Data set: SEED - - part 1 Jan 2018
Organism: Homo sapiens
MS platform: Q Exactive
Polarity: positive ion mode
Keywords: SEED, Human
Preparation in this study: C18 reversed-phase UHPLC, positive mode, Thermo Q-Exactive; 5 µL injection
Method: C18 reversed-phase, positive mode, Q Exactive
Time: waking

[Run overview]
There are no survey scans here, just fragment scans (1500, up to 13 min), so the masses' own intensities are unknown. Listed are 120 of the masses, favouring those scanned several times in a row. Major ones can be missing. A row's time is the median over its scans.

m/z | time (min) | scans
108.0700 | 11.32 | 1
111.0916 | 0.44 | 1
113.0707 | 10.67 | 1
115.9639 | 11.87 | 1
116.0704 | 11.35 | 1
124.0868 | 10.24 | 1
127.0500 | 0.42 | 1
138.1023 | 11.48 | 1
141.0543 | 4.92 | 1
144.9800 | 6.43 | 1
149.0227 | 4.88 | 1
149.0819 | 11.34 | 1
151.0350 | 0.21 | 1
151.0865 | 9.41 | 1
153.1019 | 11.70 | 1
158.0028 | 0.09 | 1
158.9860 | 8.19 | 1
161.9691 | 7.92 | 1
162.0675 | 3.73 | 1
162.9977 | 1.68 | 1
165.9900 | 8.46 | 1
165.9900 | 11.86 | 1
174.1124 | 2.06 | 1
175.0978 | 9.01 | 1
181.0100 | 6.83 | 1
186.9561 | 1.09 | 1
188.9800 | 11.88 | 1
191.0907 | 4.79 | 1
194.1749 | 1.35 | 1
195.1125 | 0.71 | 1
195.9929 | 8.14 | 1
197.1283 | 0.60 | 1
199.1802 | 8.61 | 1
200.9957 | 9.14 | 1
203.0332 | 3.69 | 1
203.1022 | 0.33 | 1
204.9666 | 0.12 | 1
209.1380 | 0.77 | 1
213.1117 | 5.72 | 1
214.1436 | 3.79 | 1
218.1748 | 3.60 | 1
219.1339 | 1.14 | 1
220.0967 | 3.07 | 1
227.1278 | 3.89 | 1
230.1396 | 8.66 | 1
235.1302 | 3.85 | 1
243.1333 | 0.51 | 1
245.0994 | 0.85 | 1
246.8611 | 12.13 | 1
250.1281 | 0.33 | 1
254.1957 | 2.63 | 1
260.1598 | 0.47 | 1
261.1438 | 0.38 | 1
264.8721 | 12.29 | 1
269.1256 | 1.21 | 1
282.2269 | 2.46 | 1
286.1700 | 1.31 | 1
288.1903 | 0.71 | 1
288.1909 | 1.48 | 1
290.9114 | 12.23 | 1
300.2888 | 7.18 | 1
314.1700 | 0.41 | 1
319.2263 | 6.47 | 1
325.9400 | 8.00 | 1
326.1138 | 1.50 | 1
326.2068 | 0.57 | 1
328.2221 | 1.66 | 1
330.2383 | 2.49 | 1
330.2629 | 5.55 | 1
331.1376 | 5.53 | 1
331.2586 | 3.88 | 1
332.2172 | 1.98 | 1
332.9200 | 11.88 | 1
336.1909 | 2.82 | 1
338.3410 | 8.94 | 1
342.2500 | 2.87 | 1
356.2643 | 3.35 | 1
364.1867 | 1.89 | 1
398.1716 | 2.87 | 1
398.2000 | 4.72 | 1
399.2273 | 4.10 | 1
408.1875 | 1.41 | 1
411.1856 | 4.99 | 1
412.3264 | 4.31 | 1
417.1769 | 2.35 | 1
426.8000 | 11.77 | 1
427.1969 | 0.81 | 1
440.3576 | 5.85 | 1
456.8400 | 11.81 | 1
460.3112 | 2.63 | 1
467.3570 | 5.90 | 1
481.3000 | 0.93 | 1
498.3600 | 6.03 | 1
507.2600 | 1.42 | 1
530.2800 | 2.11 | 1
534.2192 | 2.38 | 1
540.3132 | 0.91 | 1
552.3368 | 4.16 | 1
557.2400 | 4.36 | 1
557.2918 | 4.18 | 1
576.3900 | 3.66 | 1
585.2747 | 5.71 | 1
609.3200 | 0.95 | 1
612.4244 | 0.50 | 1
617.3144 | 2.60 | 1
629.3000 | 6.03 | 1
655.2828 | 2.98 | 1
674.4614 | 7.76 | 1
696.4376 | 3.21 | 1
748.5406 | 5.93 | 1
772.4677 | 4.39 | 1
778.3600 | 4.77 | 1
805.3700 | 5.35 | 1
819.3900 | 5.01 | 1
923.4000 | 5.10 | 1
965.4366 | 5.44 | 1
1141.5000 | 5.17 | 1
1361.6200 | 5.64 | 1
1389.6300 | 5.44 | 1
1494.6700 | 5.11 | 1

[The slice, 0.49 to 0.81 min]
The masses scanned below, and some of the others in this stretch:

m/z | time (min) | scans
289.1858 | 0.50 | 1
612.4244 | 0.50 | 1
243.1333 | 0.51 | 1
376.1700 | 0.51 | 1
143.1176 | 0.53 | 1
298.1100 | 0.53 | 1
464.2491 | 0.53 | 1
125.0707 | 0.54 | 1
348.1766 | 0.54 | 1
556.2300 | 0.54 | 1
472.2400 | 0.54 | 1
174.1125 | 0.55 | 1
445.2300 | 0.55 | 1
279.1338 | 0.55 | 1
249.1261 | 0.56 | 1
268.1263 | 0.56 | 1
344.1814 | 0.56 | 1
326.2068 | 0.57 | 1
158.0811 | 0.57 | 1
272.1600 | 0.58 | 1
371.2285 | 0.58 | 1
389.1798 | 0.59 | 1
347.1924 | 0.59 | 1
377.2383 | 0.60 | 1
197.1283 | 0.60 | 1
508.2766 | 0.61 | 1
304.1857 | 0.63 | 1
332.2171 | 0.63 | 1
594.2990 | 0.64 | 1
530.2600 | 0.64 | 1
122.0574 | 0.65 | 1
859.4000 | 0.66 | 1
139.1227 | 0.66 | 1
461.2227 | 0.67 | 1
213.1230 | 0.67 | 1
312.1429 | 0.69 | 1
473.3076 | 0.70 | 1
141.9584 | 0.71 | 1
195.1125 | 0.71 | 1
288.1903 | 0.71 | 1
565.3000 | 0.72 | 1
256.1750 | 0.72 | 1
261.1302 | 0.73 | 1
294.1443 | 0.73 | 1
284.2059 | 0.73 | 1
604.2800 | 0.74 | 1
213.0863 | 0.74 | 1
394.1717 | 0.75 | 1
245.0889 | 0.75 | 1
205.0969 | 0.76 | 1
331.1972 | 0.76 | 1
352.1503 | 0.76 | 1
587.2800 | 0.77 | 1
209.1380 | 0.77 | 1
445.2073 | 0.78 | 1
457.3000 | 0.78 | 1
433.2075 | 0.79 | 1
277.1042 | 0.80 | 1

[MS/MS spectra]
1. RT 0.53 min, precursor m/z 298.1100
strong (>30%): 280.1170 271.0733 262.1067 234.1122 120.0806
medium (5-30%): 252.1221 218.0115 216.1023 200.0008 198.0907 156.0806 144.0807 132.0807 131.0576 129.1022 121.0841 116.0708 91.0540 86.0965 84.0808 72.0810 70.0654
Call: Small ions: 156.0806 C11H10N+, 144.0807 C10H10N+, 132.0807 C9H10N+, 120.0806 C8H10N+, 116.0708 C5H10NO2+, 91.0540 C7H7+, 86.0965 C5H12N+, 84.0808 C5H10N+, 72.0810 C4H10N+, 70.0654 C4H8N+. Often a marker: 120.0806 (phenylalanine immonium), 86.0965 (leucine or isoleucine immonium), 84.0808 (lysine or pipecolate immonium); isomers are possible. Formula: undetermined. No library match.

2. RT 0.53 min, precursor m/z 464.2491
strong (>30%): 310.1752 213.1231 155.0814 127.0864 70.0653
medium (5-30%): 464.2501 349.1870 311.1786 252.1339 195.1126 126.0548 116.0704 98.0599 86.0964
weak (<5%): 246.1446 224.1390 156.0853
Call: [M+H]+ of C22H33N5O6; probably NCC(=O)N1CCCC1C(=O)N1CCCC1C(=O)N1CCCC1C(=O)N1CCCC1C(=O)O or a near isomer. Confidence 0.74. Class: Polypeptides.
Assigned peaks: 464.2501 = precursor | 349.1870 = C17H25N4O4+ | 310.1752 = C15H24N3O4+ | 252.1339 = C12H18N3O3+ | 246.1446 = C10H20N3O4+ | 224.1390 = C11H18N3O2+ | 213.1231 = C10H17N2O3+ | 195.1126 = C10H15N2O2+ | 155.0814 = C7H11N2O2+ | 127.0864 = C6H11N2O+ | 126.0548 = C6H8NO2+ | 116.0704 = C5H10NO2+ | 98.0599 = C5H8NO+ | 86.0964 = C5H12N+ | 70.0653 = C4H8N+

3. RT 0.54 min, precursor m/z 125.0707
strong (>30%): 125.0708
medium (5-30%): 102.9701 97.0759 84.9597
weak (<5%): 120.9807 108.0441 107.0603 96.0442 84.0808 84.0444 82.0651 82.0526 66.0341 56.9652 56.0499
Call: Likely formula C6H8N2O ([M+H]+, ion C6H9N2O+).

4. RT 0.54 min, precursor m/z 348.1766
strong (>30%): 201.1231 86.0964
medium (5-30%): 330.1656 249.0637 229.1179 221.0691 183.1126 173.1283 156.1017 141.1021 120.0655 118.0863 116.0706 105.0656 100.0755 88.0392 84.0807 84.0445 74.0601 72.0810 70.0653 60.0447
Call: Likely formula C14H25N3O7 ([M+H]+, ion C14H26N3O7+). Confidence 0.97. Class: Polypeptides.
Assigned peaks: 330.1656 = C14H24N3O6+ | 229.1179 = C10H17N2O4+ | 201.1231 = C9H17N2O3+ | 183.1126 = C9H15N2O2+ | 173.1283 = C8H17N2O2+ | 156.1017 = C8H14NO2+ | 141.1021 = C7H13N2O+ | 120.0655 = C4H10NO3+ | 118.0863 = C5H12NO2+ | 116.0706 = C5H10NO2+ | 105.0656 = C3H9N2O2+ | 100.0755 = C5H10NO+ | 88.0392 = C3H6NO2+ | 86.0964 = C5H12N+ | 84.0807 = C5H10N+ | 84.0445 = C4H6NO+ | 74.0601 = C3H8NO+ | 72.0810 = C4H10N+ | 70.0653 = C4H8N+ | 60.0447 = C2H6NO+

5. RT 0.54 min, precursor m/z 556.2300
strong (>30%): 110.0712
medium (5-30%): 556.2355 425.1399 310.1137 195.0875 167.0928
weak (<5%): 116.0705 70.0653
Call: Small ions: 167.0928 C7H11N4O+, 110.0712 C5H8N3+. Often a marker: 110.0712 (histidine immonium); isomers are possible. Formula: undetermined. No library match.

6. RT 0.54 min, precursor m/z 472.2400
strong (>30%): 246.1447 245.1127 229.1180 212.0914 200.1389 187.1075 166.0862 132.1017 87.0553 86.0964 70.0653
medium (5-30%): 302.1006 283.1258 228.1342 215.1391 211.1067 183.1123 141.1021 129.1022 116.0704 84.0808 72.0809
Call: Ion formula probably C20H34N5O8+. Confidence 0.53.
Assigned peaks: 246.1447 = C10H20N3O4+ | 245.1127 = C10H17N2O5+ | 229.1180 = C10H17N2O4+ | 228.1342 = C10H18N3O3+ | 215.1391 = C10H19N2O3+ | 212.0914 = C10H14NO4+ | 211.1067 = C10H15N2O3+ | 200.1389 = C9H18N3O2+ | 187.1075 = C8H15N2O3+ | 183.1123 = C9H15N2O2+ | 166.0862 = C9H12NO2+ | 141.1021 = C7H13N2O+ | 132.1017 = C6H14NO2+ | 129.1022 = C6H13N2O+ | 116.0704 = C5H10NO2+ | 87.0553 = C3H7N2O+ | 86.0964 = C5H12N+ | 84.0808 = C5H10N+ | 72.0809 = C4H10N+ | 70.0653 = C4H8N+

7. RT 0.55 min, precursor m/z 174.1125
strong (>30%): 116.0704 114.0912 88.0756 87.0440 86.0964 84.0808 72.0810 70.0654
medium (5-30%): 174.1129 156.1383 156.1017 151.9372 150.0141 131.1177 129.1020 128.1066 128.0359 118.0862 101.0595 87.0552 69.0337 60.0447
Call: Likely formula C8H15NO3 ([M+H]+, ion C8H16NO3+). Confidence 0.92.
Assigned peaks: 174.1129 = precursor | 156.1017 = C8H14NO2+ | 128.1066 = C7H14NO+ | 118.0862 = C5H12NO2+ | 116.0704 = C5H10NO2+ | 114.0912 = C6H12NO+ | 101.0595 = C5H9O2+ | 88.0756 = C4H10NO+ | 87.0440 = C4H7O2+ | 86.0964 = C5H12N+ | 84.0808 = C5H10N+ | 72.0810 = C4H10N+ | 70.0654 = C4H8N+ | 69.0337 = C4H5O+ | 60.0447 = C2H6NO+

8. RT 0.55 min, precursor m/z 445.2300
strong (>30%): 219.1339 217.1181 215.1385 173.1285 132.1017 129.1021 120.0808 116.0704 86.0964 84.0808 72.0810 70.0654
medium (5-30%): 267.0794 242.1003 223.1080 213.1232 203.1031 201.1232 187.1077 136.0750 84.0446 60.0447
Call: Small ions: 173.1285 C8H17N2O2+, 132.1017 C6H14NO2+, 129.1021 C6H13N2O+, 120.0808 C8H10N+, 116.0704 C5H10NO2+, 86.0964 C5H12N+, 84.0808 C5H10N+, 84.0446 C4H6NO+, 72.0810 C4H10N+, 70.0654 C4H8N+, 60.0447 C2H6NO+. Often a marker: 120.0808 (phenylalanine immonium), 86.0964 (leucine or isoleucine immonium), 84.0808 (lysine or pipecolate immonium); isomers are possible. Candidate ion formulas, none certain: C20H29N8O4+ 0.08. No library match.

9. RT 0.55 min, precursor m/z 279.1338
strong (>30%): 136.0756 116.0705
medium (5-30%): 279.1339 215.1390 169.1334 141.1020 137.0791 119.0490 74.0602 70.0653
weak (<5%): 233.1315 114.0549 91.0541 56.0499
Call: Neutral formula C14H18N2O4 ([M+H]+); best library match tyrosyl-proline, SMILES NC(Cc1ccc(O)cc1)C(=O)N1CCCC1C(=O)O.
Assigned peaks: 279.1339 = precursor | 136.0756 = C8H10NO+ tyrosine immonium | 119.0490 = C8H7O+ | 116.0705 = C5H10NO2+ | 114.0549 = C5H8NO2+ | 91.0541 = C7H7+ benzyl/tropylium | 70.0653 = C4H8N+ pyrrolinium (proline/pyrrolidine immonium)

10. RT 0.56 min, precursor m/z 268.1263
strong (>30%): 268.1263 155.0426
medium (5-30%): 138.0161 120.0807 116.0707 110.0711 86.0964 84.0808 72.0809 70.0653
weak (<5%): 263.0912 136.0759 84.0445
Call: Likely formula C10H19N3O4 ([M+Na]+, ion C10H19N3NaO4+). Confidence 0.73. Class: Carboxylic acids and derivatives.
Assigned peaks: 268.1263 = precursor | 155.0426 = C4H8N2NaO3+ | 138.0161 = C4H5NNaO3+ | 136.0759 = C8H10NO+ | 120.0807 = C8H10N+ | 116.0707 = C5H10NO2+ | 110.0711 = C5H8N3+ | 86.0964 = C5H12N+ | 84.0808 = C5H10N+ | 84.0445 = C4H6NO+ | 72.0809 = C4H10N+ | 70.0653 = C4H8N+

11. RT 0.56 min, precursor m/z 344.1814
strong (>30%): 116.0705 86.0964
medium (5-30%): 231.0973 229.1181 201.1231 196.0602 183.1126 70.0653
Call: Likely formula C15H25N3O6 ([M+H]+, ion C15H26N3O6+). Confidence 0.98. Class: Polypeptides.
Assigned peaks: 231.0973 = C9H15N2O5+ | 229.1181 = C10H17N2O4+ | 201.1231 = C9H17N2O3+ | 196.0602 = C9H10NO4+ | 183.1126 = C9H15N2O2+ | 116.0705 = C5H10NO2+ | 86.0964 = C5H12N+ | 70.0653 = C4H8N+
Structure candidates for C15H25N3O6 [M+H]+, most likely first: Ile-Asp-Pro, CCC(C)C(N)C(=O)NC(CC(=O)O)C(=O)N1CCCC1C(=O)O: 0.18 | Leu-Asp-Pro, CC(C)CC(N)C(=O)NC(CC(=O)O)C(=O)N1CCCC1C(=O)O: 0.17 | none of these: 0.65

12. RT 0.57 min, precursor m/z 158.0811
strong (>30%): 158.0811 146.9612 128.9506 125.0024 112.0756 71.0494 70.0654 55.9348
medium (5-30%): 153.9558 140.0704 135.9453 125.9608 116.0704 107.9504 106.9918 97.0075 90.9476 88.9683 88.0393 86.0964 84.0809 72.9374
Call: Likely formula C7H11NO3 ([M+H]+, ion C7H12NO3+).

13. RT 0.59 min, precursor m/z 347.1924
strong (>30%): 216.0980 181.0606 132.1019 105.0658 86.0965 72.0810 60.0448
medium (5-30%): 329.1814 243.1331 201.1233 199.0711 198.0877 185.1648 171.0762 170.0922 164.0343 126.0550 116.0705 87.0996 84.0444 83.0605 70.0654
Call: [M+H]+ of C14H26N4O6; a weak lead is Ser-Gln-Ile, CCC(C)C(NC(=O)C(CCC(N)=O)NC(=O)C(N)CO)C(=O)O or something close to it. Confidence 0.52. Class: Carboxylic acids and derivatives.
Assigned peaks: 329.1814 = C14H25N4O5+ | 243.1331 = C11H19N2O4+ | 216.0980 = C8H14N3O4+ | 201.1233 = C9H17N2O3+ | 199.0711 = C8H11N2O4+ | 198.0877 = C8H12N3O3+ | 185.1648 = C10H21N2O+ | 181.0606 = C8H9N2O3+ | 171.0762 = C7H11N2O3+ | 170.0922 = C7H12N3O2+ | 164.0343 = C8H6NO3+ | 132.1019 = C6H14NO2+ | 126.0550 = C6H8NO2+ | 116.0705 = C5H10NO2+ | 105.0658 = C3H9N2O2+ | 86.0965 = C5H12N+ | 84.0444 = C4H6NO+ | 83.0605 = C4H7N2+ | 72.0810 = C4H10N+ | 70.0654 = C4H8N+ | 60.0448 = C2H6NO+
Structure candidates for C14H26N4O6 [M+H]+, most likely first: Ser-Gln-Ile, CCC(C)C(NC(=O)C(CCC(N)=O)NC(=O)C(N)CO)C(=O)O: 0.13 | Ser-Gln-Leu, CC(C)CC(NC(=O)C(CCC(N)=O)NC(=O)C(N)CO)C(=O)O: 0.10 | none of these: 0.77

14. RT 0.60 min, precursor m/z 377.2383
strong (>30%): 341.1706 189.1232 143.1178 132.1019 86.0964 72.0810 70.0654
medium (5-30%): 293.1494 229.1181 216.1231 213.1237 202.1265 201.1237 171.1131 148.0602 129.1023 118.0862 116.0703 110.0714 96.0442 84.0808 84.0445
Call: Ion formula probably C16H33N4O6+. Confidence 0.63.
Assigned peaks: 229.1181 = C10H17N2O4+ | 216.1231 = C10H18NO4+ | 213.1237 = C10H17N2O3+ | 201.1237 = C9H17N2O3+ | 189.1232 = C8H17N2O3+ | 171.1131 = C8H15N2O2+ | 148.0602 = C5H10NO4+ | 143.1178 = C7H15N2O+ | 132.1019 = C6H14NO2+ | 129.1023 = C6H13N2O+ | 118.0862 = C5H12NO2+ | 116.0703 = C5H10NO2+ | 110.0714 = C5H8N3+ | 96.0442 = C5H6NO+ | 86.0964 = C5H12N+ | 84.0808 = C5H10N+ | 84.0445 = C4H6NO+ | 72.0810 = C4H10N+ | 70.0654 = C4H8N+

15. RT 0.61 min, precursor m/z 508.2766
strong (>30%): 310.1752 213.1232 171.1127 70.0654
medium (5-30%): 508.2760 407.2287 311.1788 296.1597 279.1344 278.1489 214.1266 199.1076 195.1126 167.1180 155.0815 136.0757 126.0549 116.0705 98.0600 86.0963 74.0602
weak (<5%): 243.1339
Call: [M+H]+ of C24H37N5O7; a weak lead is CC(O)C(N)C(=O)N1CCCC1C(=O)N1CCCC1C(=O)N1CCCC1C(=O)N1CCCC1C(=O)O or something close to it. Confidence 0.67. Class: Polypeptides.
Assigned peaks: 508.2760 = precursor | 407.2287 = C20H31N4O5+ | 310.1752 = C15H24N3O4+ | 296.1597 = C14H22N3O4+ | 279.1344 = C14H19N2O4+ | 278.1489 = C14H20N3O3+ | 243.1339 = C11H19N2O4+ | 213.1232 = C10H17N2O3+ | 199.1076 = C9H15N2O3+ | 195.1126 = C10H15N2O2+ | 171.1127 = C8H15N2O2+ | 167.1180 = C9H15N2O+ | 155.0815 = C7H11N2O2+ | 136.0757 = C8H10NO+ | 126.0549 = C6H8NO2+ | 116.0705 = C5H10NO2+ | 98.0600 = C5H8NO+ | 86.0963 = C5H12N+ | 74.0602 = C3H8NO+ | 70.0654 = C4H8N+

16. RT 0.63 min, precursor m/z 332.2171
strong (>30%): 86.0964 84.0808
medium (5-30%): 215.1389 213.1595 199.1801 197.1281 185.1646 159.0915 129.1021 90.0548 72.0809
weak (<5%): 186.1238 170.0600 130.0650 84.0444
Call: Likely formula C15H29N3O5 ([M+H]+, ion C15H30N3O5+). Confidence 0.98.
Assigned peaks: 215.1389 = C10H19N2O3+ | 213.1595 = C11H21N2O2+ | 199.1801 = C11H23N2O+ | 197.1281 = C10H17N2O2+ | 186.1238 = C8H16N3O2+ | 185.1646 = C10H21N2O+ | 170.0600 = C11H8NO+ | 159.0915 = C10H11N2+ | 130.0650 = C9H8N+ | 129.1021 = C6H13N2O+ | 90.0548 = C3H8NO2+ | 86.0964 = C5H12N+ | 84.0808 = C5H10N+ | 84.0444 = C4H6NO+ | 72.0809 = C4H10N+

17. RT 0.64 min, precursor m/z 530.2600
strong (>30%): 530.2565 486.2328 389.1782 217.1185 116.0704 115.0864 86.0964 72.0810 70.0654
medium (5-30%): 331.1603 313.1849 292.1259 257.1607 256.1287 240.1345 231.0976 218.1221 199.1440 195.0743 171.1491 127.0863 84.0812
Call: Comes out with scan 15, and together they fit one molecule, C24H37N5O7, as [M+H]+ there and [M+Na]+ here. That would make the ion C24H37N5NaO7+.
Assigned peaks: 530.2565 = precursor | 389.1782 = C17H26N4NaO5+ | 331.1603 = C13H23N4O6+ | 313.1849 = C12H26N4NaO4+ | 257.1607 = C11H21N4O3+ | 256.1287 = C11H18N3O4+ | 240.1345 = C11H18N3O3+ | 231.0976 = C9H15N2O5+ | 217.1185 = C9H17N2O4+ | 199.1440 = C10H19N2O2+ | 195.0743 = C7H12N2NaO3+ | 171.1491 = C9H19N2O+ | 127.0863 = C6H11N2O+ | 116.0704 = C5H10NO2+ | 115.0864 = C5H11N2O+ | 86.0964 = C5H12N+ | 84.0812 = C5H10N+ | 72.0810 = C4H10N+ | 70.0654 = C4H8N+

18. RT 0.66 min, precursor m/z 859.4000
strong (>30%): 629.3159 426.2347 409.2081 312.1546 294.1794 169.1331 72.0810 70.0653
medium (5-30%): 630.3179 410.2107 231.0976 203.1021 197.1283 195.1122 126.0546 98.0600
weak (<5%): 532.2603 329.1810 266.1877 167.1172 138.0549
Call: Small ions: 169.1331 C9H17N2O+, 126.0546 C6H8NO2+, 98.0600 C5H8NO+, 72.0810 C4H10N+, 70.0653 C4H8N+. Often a marker: 70.0653 (proline immonium); isomers are possible. Formula: undetermined. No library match.

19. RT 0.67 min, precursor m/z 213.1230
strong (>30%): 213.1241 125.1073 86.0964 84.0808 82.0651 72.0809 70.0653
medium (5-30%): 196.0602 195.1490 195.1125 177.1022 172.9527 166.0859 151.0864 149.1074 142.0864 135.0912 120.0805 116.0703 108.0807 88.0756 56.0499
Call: The ion is C10H17N2O3+. Confidence 0.99.
Assigned peaks: 213.1241 = precursor | 195.1125 = C10H15N2O2+ | 177.1022 = C10H13N2O+ | 166.0859 = C9H12NO2+ | 151.0864 = C8H11N2O+ | 149.1074 = C9H13N2+ | 142.0864 = C7H12NO2+ | 135.0912 = C8H11N2+ | 125.1073 = C7H13N2+ | 120.0805 = C8H10N+ | 116.0703 = C5H10NO2+ | 108.0807 = C7H10N+ | 88.0756 = C4H10NO+ | 86.0964 = C5H12N+ | 84.0808 = C5H10N+ | 82.0651 = C5H8N+ | 72.0809 = C4H10N+ | 70.0653 = C4H8N+ | 56.0499 = C3H6N+

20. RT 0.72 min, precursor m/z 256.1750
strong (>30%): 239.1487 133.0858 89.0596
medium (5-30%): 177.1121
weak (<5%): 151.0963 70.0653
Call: [M+NH4]+ of C10H22O6; probably pentaethylene glycol, OCCOCCOCCOCCOCCO or a near isomer. Confidence 0.74. Class: Organooxygen compounds.
Assigned peaks: 239.1487 = C10H23O6+ | 177.1121 = C8H17O4+ | 151.0963 = C6H15O4+ | 133.0858 = C6H13O3+ | 89.0596 = C4H9O2+
Structure candidates for C10H22O6 [M+NH4]+, most likely first: pentaethylene glycol, OCCOCCOCCOCCOCCO: 0.45 | none of these: 0.55

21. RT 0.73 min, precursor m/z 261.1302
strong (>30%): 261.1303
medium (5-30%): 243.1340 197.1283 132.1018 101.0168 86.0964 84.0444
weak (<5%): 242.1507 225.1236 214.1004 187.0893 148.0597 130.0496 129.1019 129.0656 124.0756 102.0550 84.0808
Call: Elutes with scan 20, and the two masses fit one molecule, C10H22O6, as [M+NH4]+ there and [M+Na]+ here. From this scan alone: Small ions: 132.1018 C6H14NO2+, 129.1019 C6H13N2O+, 129.0656 C5H9N2O2+, 102.0550 C4H8NO2+, 86.0964 C5H12N+, 84.0808 C5H10N+, 84.0444 C4H6NO+. Often a marker: 86.0964 (leucine or isoleucine immonium), 84.0808 (lysine or pipecolate immonium), 84.0444 (glutamate or glutamine fragment); isomers are possible. Formula: undetermined. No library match.

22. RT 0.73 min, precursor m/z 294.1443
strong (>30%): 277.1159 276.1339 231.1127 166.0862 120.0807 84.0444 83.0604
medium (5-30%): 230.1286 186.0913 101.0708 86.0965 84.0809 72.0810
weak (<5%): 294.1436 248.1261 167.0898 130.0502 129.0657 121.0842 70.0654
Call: [M+H]+ of C14H19N3O4; a weak lead is Gln-Phe, NC(=O)CCC(N)C(=O)NC(Cc1ccccc1)C(=O)O or something close to it. Confidence 0.69.
Assigned peaks: 294.1436 = precursor | 276.1339 = C14H18N3O3+ | 231.1127 = C13H15N2O2+ | 230.1286 = C13H16N3O+ | 186.0913 = C12H12NO+ | 166.0862 = C9H12NO2+ | 130.0502 = C5H8NO3+ | 129.0657 = C5H9N2O2+ | 120.0807 = C8H10N+ | 101.0708 = C4H9N2O+ | 86.0965 = C5H12N+ | 84.0809 = C5H10N+ | 84.0444 = C4H6NO+ | 83.0604 = C4H7N2+ | 72.0810 = C4H10N+ | 70.0654 = C4H8N+

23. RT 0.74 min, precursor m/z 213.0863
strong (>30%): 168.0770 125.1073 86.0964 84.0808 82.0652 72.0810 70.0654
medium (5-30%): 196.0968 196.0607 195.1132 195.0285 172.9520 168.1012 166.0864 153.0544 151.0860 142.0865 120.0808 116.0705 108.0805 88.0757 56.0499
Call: Ion formula probably C9H13N2O4+. Confidence 0.79.
Assigned peaks: 196.0607 = C9H10NO4+ | 153.0544 = C8H9O3+ | 151.0860 = C8H11N2O+ | 142.0865 = C7H12NO2+ | 125.1073 = C7H13N2+ | 120.0808 = C8H10N+ | 116.0705 = C5H10NO2+ | 108.0805 = C7H10N+ | 88.0757 = C4H10NO+ | 84.0808 = C5H10N+ | 82.0652 = C5H8N+ | 72.0810 = C4H10N+ | 70.0654 = C4H8N+ | 56.0499 = C3H6N+

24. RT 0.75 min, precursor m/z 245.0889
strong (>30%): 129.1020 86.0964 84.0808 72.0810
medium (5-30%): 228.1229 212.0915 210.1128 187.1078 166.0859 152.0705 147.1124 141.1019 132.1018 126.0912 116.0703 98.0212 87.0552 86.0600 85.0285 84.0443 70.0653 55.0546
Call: Precursor loses H3PO4 to 147.1124. Small ions: 152.0705 C8H10NO2+, 147.1124 C6H15N2O2+, 141.1019 C7H13N2O+, 132.1018 C6H14NO2+, 126.0912 C7H12NO+, 116.0703 C5H10NO2+, 87.0552 C3H7N2O+, 86.0964 C5H12N+, 86.0600 C4H8NO+, 85.0285 C4H5O2+, 84.0808 C5H10N+, 84.0443 C4H6NO+, 72.0810 C4H10N+, 70.0653 C4H8N+, 55.0546 C4H7+. Often a marker: 86.0964 (leucine or isoleucine immonium), 84.0808 (lysine or pipecolate immonium); isomers are possible. Formula: undetermined. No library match.

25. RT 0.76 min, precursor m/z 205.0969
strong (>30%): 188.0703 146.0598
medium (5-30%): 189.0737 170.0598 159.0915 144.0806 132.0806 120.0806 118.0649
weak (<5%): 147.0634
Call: [M+H]+, C11H12N2O2, NC(Cc1c[nH]c2ccccc12)C(=O)O, Tryptophan [level 2] Ambiguous: O=C(O)CNCc1c[nH]c2ccccc12 fits too. Class: Organoheterocyclic compounds > Indoles and derivatives.
Assigned peaks: 188.0703 = C11H10NO2+ | 170.0598 = C11H8NO+ | 159.0915 = C10H11N2+ | 146.0598 = C9H8NO+ | 144.0806 = C10H10N+ | 132.0806 = C9H10N+ | 118.0649 = C8H8N+

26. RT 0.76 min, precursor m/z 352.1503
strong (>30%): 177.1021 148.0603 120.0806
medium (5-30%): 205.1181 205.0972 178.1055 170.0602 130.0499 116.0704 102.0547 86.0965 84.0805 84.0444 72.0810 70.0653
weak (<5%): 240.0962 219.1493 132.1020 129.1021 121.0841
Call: [M+H]+ of C16H21N3O6; a weak lead is Gly-Phe-Glu, NCC(=O)NC(Cc1ccccc1)C(=O)NC(CCC(=O)O)C(=O)O or something close to it. Confidence 0.63. Class: Carboxylic acids and derivatives.
Assigned peaks: 219.1493 = C13H19N2O+ | 205.1181 = C8H17N2O4+ | 205.0972 = C11H13N2O2+ | 177.1021 = C10H13N2O+ | 170.0602 = C11H8NO+ | 148.0603 = C5H10NO4+ | 132.1020 = C6H14NO2+ | 130.0499 = C5H8NO3+ | 129.1021 = C6H13N2O+ | 120.0806 = C8H10N+ | 116.0704 = C5H10NO2+ | 102.0547 = C4H8NO2+ | 86.0965 = C5H12N+ | 84.0805 = C5H10N+ | 84.0444 = C4H6NO+ | 72.0810 = C4H10N+ | 70.0653 = C4H8N+

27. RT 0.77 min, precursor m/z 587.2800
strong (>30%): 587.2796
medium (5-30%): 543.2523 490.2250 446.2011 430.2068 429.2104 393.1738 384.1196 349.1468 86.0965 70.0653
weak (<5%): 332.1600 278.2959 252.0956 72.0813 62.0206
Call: Ion formula probably C28H39N6O8+. This ion alone may not settle the call. Confidence 0.61.
Assigned peaks: 587.2796 = precursor | 430.2068 = C21H28N5O5+ | 393.1738 = C13H25N6O8+ | 384.1196 = C19H18N3O6+ | 349.1468 = C11H21N6O7+ | 332.1600 = C17H22N3O4+ | 86.0965 = C5H12N+ | 72.0813 = C4H10N+ | 70.0653 = C4H8N+

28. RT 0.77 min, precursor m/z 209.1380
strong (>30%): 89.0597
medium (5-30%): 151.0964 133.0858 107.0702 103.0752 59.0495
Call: The ion is C9H21O5+. Confidence 1.00. Class: Organooxygen compounds.
Assigned peaks: 151.0964 = C6H15O4+ | 133.0858 = C6H13O3+ | 107.0702 = C4H11O3+ | 103.0752 = C5H11O2+ | 89.0597 = C4H9O2+ | 59.0495 = C3H7O+

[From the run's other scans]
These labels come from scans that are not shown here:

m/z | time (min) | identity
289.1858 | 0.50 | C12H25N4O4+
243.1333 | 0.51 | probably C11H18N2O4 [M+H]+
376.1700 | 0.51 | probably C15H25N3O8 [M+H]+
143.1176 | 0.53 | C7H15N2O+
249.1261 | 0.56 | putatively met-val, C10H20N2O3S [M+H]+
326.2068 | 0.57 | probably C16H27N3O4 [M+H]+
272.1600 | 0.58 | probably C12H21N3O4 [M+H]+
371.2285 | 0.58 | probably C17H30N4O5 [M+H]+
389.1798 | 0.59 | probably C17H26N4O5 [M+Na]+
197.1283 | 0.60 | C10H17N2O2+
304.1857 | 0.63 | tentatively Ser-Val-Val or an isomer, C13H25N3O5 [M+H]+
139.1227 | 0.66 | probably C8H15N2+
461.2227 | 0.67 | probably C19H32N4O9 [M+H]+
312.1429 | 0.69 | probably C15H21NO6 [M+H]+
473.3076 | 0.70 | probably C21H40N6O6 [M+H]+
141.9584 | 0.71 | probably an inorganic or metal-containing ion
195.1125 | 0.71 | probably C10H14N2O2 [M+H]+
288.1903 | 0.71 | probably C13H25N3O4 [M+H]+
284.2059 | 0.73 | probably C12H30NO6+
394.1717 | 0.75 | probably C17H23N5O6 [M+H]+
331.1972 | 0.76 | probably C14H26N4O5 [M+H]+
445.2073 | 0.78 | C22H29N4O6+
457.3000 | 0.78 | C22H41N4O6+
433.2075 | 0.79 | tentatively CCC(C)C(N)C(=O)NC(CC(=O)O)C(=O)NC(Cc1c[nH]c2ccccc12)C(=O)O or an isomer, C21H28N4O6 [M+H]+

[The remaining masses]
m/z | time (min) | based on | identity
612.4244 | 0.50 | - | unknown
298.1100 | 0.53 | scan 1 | unknown
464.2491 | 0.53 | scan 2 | likely NCC(=O)N1CCCC1C(=O)N1CCCC1C(=O)N1CCCC1C(=O)N1CCCC1C(=O)O or an isomer, C22H33N5O6 [M+H]+
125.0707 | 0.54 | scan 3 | probably C6H8N2O [M+H]+
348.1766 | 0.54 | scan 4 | probably C14H25N3O7 [M+H]+
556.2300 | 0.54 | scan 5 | unknown
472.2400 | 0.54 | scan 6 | tentatively C20H34N5O8+
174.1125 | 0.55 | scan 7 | probably C8H15NO3 [M+H]+
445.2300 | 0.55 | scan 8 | unknown
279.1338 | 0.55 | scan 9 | putatively tyrosyl-proline, C14H18N2O4 [M+H]+
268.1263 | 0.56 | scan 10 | probably C10H19N3O4 [M+Na]+
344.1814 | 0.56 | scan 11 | probably C15H25N3O6 [M+H]+
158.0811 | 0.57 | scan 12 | probably C7H11NO3 [M+H]+
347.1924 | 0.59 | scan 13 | tentatively Ser-Gln-Ile or an isomer, C14H26N4O6 [M+H]+
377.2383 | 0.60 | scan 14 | tentatively C16H33N4O6+
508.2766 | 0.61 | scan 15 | tentatively CC(O)C(N)C(=O)N1CCCC1C(=O)N1CCCC1C(=O)N1CCCC1C(=O)N1CCCC1C(=O)O or an isomer, C24H37N5O7 [M+H]+
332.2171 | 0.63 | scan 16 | probably C15H29N3O5 [M+H]+
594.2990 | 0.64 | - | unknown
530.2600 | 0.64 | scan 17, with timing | probably [M+Na]+ of the molecule that gives 508.2766 (C24H37N5O7)
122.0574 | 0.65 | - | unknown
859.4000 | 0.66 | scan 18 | unknown
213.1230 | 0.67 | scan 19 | C10H17N2O3+
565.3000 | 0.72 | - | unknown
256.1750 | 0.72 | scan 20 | likely pentaethylene glycol or an isomer, C10H22O6 [M+NH4]+, usually a lab contaminant
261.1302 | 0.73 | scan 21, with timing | probably [M+Na]+ of the molecule that gives 256.1750 (likely pentaethylene glycol or an isomer), usually a lab contaminant
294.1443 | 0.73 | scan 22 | tentatively Gln-Phe or an isomer, C14H19N3O4 [M+H]+
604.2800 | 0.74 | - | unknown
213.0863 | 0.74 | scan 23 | tentatively C9H13N2O4+
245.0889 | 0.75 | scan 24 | unknown
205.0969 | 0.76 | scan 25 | putatively Tryptophan or an isomer, C11H12N2O2 [M+H]+
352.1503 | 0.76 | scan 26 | tentatively Gly-Phe-Glu or an isomer, C16H21N3O6 [M+H]+
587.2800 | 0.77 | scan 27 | tentatively C28H39N6O8+
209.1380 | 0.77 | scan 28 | C9H21O5+
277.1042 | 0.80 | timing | probably [M+K]+ of the molecule that gives 256.1750 (likely pentaethylene glycol or an isomer), usually a lab contaminant

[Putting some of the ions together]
- At 0.61 min, 2 masses probably come from one molecule, tentatively CC(O)C(N)C(=O)N1CCCC1C(=O)N1CCCC1C(=O)N1CCCC1C(=O)N1CCCC1C(=O)O or an isomer (C24H37N5O7): 508.2766 [M+H]+ and 530.2600 [M+Na]+.
- At 0.72 min, 3 masses probably come from one molecule, likely pentaethylene glycol or an isomer (C10H22O6), usually a lab contaminant: 256.1750 [M+NH4]+, 261.1302 [M+Na]+ and 277.1042 [M+K]+.